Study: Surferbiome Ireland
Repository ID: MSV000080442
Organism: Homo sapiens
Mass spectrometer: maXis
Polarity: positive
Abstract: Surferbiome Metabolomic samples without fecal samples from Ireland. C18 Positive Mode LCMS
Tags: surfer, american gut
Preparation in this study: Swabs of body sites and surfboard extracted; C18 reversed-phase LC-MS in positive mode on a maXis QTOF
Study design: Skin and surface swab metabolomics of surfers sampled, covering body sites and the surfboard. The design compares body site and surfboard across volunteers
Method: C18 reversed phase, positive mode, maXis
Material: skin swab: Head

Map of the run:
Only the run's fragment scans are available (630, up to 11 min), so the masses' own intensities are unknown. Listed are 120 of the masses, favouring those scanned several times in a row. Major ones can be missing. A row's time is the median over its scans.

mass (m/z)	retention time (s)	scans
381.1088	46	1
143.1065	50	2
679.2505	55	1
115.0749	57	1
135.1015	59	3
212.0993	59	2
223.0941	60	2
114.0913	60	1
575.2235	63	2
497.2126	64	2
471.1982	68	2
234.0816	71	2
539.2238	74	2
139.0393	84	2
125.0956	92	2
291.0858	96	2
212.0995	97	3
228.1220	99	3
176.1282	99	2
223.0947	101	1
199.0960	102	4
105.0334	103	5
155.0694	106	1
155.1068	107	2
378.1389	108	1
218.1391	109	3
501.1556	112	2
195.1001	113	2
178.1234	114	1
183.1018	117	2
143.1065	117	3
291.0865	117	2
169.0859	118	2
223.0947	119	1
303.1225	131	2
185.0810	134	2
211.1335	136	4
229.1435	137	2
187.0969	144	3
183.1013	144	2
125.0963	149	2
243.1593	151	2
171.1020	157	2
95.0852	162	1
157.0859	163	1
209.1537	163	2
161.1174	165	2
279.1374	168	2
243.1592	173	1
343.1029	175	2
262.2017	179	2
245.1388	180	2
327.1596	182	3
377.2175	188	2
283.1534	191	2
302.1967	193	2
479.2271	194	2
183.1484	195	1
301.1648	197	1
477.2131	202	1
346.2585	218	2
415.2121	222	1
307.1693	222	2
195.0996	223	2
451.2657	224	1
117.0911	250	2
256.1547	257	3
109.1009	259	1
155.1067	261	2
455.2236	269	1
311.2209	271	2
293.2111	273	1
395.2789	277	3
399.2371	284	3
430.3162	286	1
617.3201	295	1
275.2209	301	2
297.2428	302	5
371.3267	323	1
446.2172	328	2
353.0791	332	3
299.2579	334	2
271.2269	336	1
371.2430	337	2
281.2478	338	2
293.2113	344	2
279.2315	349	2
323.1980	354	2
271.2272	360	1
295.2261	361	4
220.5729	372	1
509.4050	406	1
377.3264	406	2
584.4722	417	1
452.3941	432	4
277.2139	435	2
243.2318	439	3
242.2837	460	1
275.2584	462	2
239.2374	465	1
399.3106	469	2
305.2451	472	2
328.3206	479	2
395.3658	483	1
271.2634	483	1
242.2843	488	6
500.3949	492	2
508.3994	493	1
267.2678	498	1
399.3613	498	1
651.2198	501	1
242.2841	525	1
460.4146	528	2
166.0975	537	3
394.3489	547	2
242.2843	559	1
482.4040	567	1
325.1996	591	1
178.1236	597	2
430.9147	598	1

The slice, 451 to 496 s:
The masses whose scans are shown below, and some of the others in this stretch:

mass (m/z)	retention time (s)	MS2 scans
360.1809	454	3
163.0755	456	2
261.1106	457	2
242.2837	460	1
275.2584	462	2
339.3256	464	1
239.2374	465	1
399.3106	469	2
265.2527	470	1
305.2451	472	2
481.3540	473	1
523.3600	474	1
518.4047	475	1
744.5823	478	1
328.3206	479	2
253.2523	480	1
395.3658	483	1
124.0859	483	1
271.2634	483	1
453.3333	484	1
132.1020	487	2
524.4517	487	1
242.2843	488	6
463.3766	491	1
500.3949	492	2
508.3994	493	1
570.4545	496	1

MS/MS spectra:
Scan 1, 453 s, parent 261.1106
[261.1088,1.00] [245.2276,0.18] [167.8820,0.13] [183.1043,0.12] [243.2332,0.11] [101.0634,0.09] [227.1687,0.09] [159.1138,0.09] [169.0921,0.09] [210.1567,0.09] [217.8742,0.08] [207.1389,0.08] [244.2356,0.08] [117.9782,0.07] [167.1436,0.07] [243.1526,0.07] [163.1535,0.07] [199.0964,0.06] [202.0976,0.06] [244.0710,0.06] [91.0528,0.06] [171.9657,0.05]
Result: Best ion formula, uncertain: C13H18NaO4+. Another ion of the same compound would help confirm this.

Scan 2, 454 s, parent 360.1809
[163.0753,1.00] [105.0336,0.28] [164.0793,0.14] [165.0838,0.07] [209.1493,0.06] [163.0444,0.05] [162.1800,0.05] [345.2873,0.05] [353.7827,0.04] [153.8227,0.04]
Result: The ion is C20H26NO5+. A better scan would help confirm this. (p = 0.95).
Peak assignments:
- 105.0336 C7H5O+
- 163.0753 C10H11O2+ (C10H15NO3 lost)

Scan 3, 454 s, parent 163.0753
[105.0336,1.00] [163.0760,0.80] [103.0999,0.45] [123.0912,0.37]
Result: C10H11O2+; most likely C10H10O2 as [M+H]+. No structure assigned. (p = 0.87).
Peak assignments:
- 105.0336 C7H5O+ (C3H6O lost)
- 163.0760 C10H11O2+ (precursor)
Structure candidates for C10H10O2 [M+H]+, most likely first:
- Benzoylacetone, CC(=O)CC(=O)c1ccccc1 (0.25)
- 1-(7-methoxycyclohepta-1,3,4,6-tetraen-1-yl)ethanone, COC1=CC=C=CC=C1C(C)=O (0.15)
- Allyl benzoate, C=CCOC(=O)c1ccccc1 (0.14)
- not listed (0.46)

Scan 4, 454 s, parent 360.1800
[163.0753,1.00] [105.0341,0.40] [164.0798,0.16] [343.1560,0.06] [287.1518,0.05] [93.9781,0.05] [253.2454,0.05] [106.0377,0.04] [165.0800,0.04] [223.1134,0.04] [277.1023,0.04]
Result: The ion is C20H26NO5+. A better scan would help confirm this. (p = 0.95).
Peak assignments:
- 105.0341 C7H5O+
- 163.0753 C10H11O2+ (C10H15NO3 lost)
- 343.1560 C20H23O5+ (NH3 lost)

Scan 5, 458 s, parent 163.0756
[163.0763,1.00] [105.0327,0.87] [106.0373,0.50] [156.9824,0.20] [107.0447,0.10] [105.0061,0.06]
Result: C10H11O2+; most likely C10H10O2 as [M+H]+. No structure assigned. (p = 0.89).
Peak assignments:
- 105.0327 C7H5O+ (C3H6O lost)
- 163.0763 C10H11O2+ (precursor)
Structure candidates for C10H10O2 [M+H]+, most likely first:
- 4-methyl-4-prop-2-ynoxycyclohexa-2,5-dien-1-one, C#CCOC1(C)C=CC(=O)C=C1 (0.26)
- 6-prop-2-ynoxycyclohexa-1,3-diene-1-carbaldehyde, C#CCOC1CC=CC=C1C=O (0.22)
- Benzoylacetone, CC(=O)CC(=O)c1ccccc1 (0.18)
- Allyl benzoate, C=CCOC(=O)c1ccccc1 (0.06)
- not listed (0.28)

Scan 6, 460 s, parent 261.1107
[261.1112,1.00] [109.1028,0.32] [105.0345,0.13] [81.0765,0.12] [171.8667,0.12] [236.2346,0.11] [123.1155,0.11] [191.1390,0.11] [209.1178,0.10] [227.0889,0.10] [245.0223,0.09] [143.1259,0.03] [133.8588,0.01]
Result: Best ion formula, uncertain: C13H18NaO4+. Another ion of the same compound would help confirm this.

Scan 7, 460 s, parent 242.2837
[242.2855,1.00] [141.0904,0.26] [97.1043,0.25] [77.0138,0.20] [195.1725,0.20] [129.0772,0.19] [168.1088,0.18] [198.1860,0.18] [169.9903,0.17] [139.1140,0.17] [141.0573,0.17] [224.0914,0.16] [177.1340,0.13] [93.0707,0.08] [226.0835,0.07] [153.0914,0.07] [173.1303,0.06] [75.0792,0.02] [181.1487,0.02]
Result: Best ion formula, uncertain: C16H36N+. A better scan would help confirm this. Some main peaks are unassigned, so the spectrum may be mixed.

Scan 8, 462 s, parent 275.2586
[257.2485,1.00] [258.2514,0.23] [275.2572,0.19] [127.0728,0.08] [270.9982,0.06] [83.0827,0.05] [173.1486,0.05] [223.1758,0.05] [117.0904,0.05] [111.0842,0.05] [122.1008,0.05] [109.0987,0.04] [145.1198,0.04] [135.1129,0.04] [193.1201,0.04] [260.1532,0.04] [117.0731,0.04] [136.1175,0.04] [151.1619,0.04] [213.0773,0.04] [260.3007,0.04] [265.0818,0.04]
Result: Best ion formula, uncertain: C16H35O3+. (p = 0.81).
Peak assignments:
- 117.0904 C6H13O2+ (C10H22O lost)
- 257.2485 C16H33O2+ (H2O lost)
- 275.2572 C16H35O3+ (precursor)
Structure candidates for C16H34O3 [M+H]+, most likely first:
- 6-(1-hydroxypentyl)undecane-5,7-diol, CCCCC(O)C(C(O)CCCC)C(O)CCCC (0.04)
- 1-(2-hydroxyoctoxy)octan-2-ol, CCCCCCC(O)COCC(O)CCCCCC (0.03)
- 5,8-dimethyl-2-propan-2-ylundecane-1,3,7-triol, CCCC(C)C(O)CC(C)CC(O)C(CO)C(C)C (0.03)
- not listed (0.90)

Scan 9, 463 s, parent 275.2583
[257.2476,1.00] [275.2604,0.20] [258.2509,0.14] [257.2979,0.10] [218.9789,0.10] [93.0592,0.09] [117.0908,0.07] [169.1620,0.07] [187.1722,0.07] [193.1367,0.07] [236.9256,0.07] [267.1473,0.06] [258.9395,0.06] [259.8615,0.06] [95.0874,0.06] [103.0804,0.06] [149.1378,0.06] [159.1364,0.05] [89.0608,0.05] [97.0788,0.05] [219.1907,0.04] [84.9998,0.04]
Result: Best ion formula, uncertain: C16H35O3+. (p = 0.71).
Peak assignments:
- 117.0908 C6H13O2+ (C10H22O lost)
- 257.2476 C16H33O2+ (H2O lost)
- 275.2604 C16H35O3+ (precursor)

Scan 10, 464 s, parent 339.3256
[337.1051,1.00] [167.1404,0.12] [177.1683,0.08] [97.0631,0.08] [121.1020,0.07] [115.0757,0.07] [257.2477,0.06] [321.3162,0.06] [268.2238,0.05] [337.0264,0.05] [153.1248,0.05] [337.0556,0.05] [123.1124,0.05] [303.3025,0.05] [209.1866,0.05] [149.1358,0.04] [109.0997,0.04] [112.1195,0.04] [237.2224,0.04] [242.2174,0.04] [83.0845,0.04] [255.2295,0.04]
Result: Best ion formula, uncertain: C22H43O2+. Some main peaks are unassigned, so the spectrum may be mixed.

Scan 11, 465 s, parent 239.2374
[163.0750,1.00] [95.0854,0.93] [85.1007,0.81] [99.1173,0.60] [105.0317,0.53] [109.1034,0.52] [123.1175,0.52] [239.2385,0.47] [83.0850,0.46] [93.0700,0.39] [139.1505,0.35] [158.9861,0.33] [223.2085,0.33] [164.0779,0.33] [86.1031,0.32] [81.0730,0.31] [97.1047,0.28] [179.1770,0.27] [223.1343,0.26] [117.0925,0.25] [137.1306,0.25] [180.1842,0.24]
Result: Best ion formula, uncertain: C16H31O+. Some main peaks are unassigned, so the spectrum may be mixed.

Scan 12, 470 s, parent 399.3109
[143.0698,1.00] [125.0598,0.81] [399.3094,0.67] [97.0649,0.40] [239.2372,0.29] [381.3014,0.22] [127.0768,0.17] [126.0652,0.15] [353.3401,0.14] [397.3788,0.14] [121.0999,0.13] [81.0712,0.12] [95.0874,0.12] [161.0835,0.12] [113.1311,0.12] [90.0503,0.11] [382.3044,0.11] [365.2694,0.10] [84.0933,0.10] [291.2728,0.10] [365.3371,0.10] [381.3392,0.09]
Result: Best ion formula, uncertain: C23H43O5+. (p = 0.86).
Peak assignments:
- 97.0649 C6H9O+
- 125.0598 C7H9O2+
- 143.0698 C7H11O3+
- 239.2372 C16H31O+ (C7H12O4 lost)
- 365.2694 C22H37O4+
- 381.3014 C23H41O4+ (H2O lost)
- 399.3094 C23H43O5+ (precursor)

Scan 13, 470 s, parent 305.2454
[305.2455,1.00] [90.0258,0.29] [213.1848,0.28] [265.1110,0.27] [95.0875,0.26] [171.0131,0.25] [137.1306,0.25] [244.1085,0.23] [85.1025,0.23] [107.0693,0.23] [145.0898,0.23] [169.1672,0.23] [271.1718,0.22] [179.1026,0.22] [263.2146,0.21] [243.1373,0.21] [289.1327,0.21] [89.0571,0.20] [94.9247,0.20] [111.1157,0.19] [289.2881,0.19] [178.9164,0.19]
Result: The ion is C18H34NaO2+. Another ion of the same compound would help confirm this. Some main peaks are unassigned, so the spectrum may be mixed.

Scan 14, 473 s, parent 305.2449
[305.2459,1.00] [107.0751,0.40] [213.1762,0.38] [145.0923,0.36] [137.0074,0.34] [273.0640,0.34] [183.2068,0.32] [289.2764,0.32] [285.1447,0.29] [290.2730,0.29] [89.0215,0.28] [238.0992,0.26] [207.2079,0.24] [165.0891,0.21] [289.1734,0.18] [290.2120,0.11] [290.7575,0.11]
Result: The ion is C18H34NaO2+. Another ion of the same compound would help confirm this. Some main peaks are unassigned, so the spectrum may be mixed.

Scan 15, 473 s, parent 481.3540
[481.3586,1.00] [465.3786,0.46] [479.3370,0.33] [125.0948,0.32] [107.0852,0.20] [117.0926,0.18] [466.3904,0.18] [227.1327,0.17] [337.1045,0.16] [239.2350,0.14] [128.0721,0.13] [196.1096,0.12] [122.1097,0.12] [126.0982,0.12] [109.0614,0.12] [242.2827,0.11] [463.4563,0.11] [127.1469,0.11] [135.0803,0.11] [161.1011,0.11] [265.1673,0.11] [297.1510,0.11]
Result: By mass alone: 107.0852 C8H11+.

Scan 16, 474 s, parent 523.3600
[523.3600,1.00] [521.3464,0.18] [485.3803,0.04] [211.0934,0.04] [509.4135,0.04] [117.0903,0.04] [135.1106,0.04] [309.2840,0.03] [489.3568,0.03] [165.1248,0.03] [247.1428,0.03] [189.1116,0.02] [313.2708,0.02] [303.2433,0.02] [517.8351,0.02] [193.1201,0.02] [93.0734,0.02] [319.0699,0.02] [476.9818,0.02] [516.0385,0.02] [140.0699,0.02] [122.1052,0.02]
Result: The ion is C28H52NaO7+. Another ion of the same compound would help confirm this.

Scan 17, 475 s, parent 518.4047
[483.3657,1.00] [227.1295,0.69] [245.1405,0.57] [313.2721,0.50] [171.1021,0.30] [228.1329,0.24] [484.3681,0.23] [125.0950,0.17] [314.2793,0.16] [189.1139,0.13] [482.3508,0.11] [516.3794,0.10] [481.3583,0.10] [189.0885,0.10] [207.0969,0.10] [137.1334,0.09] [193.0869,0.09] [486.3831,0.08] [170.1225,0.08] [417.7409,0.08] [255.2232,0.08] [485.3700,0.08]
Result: The ion is C28H56NO7+. (p = 1.00). Class: Glycerolipids.
Peak assignments:
- 137.1334 C10H17+
- 171.1021 C9H15O3+
- 189.1139 C12H15NO+•
- 193.0869 C11H13O3+
- 227.1295 C15H17NO+•
- 245.1405 C15H19NO2+•
- 313.2721 C19H37O3+
- 483.3657 C28H51O6+ (H2O + NH3 lost)

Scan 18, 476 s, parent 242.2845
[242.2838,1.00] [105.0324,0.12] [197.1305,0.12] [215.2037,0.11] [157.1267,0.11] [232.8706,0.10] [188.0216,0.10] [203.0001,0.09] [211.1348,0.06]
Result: Best ion formula, uncertain: C16H36N+.

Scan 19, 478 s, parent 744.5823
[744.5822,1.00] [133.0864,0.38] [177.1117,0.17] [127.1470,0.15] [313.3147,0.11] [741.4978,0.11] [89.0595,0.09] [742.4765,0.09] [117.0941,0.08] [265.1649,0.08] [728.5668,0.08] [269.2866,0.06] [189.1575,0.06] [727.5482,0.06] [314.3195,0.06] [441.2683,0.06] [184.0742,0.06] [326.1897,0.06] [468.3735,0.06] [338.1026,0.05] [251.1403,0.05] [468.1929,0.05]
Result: Best ion formula, uncertain: C38H82NO12+.

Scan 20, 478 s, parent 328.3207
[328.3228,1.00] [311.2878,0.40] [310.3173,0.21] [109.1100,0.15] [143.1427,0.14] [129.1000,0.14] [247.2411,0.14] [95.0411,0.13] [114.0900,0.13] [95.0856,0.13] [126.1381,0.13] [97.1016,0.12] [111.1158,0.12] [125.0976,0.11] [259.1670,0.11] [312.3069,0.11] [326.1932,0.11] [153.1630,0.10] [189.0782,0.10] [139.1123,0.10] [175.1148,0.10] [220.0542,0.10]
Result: Best ion formula, uncertain: C20H42NO2+.

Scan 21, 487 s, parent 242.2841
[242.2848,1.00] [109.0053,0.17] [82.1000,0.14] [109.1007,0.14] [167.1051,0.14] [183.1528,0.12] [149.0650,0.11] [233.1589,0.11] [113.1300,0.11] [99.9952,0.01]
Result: Best ion formula, uncertain: C16H36N+.

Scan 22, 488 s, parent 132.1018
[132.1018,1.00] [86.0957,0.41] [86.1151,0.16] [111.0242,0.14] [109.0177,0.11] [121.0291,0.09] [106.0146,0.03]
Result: C6H14NO2+; most likely C6H13NO2 as [M+H]+. No structure assigned.

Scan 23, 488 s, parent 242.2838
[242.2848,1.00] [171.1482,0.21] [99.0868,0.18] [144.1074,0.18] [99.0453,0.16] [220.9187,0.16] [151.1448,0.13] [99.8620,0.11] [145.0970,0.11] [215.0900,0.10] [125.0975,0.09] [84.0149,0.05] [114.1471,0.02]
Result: Best ion formula, uncertain: C16H36N+. A better scan would help confirm this.

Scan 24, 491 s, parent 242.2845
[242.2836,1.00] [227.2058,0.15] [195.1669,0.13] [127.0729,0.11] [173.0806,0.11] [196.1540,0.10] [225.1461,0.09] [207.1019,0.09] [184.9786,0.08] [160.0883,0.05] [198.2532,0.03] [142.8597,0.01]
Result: Best ion formula, uncertain: C16H36N+.

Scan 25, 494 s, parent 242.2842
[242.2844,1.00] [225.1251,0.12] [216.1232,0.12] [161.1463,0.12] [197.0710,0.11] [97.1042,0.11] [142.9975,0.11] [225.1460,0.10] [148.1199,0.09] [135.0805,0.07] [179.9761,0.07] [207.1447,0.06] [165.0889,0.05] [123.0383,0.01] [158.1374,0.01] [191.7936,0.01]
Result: Best ion formula, uncertain: C16H36N+.

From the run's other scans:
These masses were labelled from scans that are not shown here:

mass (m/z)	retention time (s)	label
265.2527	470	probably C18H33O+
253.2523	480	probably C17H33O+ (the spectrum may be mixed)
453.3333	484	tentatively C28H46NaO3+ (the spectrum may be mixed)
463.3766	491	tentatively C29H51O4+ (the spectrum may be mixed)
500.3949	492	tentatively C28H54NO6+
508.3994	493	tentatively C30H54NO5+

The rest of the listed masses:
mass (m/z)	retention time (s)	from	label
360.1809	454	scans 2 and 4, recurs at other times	probably C20H26NO5+ (perhaps background, or a peak's tail)
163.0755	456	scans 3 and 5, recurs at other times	probably C10H10O2 [M+H]+ (perhaps background, or a peak's tail)
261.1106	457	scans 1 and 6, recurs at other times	tentatively C13H18NaO4+ (perhaps background, or a peak's tail)
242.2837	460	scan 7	tentatively C16H36N+ (the spectrum may be mixed)
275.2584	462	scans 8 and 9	tentatively C16H35O3+
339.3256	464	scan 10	tentatively C22H43O2+ (the spectrum may be mixed)
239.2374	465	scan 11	tentatively C16H31O+ (the spectrum may be mixed)
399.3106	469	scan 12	tentatively C23H43O5+
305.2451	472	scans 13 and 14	probably C18H34NaO2+ (the spectrum may be mixed)
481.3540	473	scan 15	unknown
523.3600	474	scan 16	probably C28H52NaO7+
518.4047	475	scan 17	C28H56NO7+
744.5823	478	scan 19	tentatively C38H82NO12+
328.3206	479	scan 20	tentatively C20H42NO2+
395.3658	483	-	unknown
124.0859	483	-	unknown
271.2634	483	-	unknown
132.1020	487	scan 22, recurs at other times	probably C6H13NO2 [M+H]+ (perhaps background, or a peak's tail)
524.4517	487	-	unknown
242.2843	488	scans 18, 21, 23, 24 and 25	tentatively C16H36N+
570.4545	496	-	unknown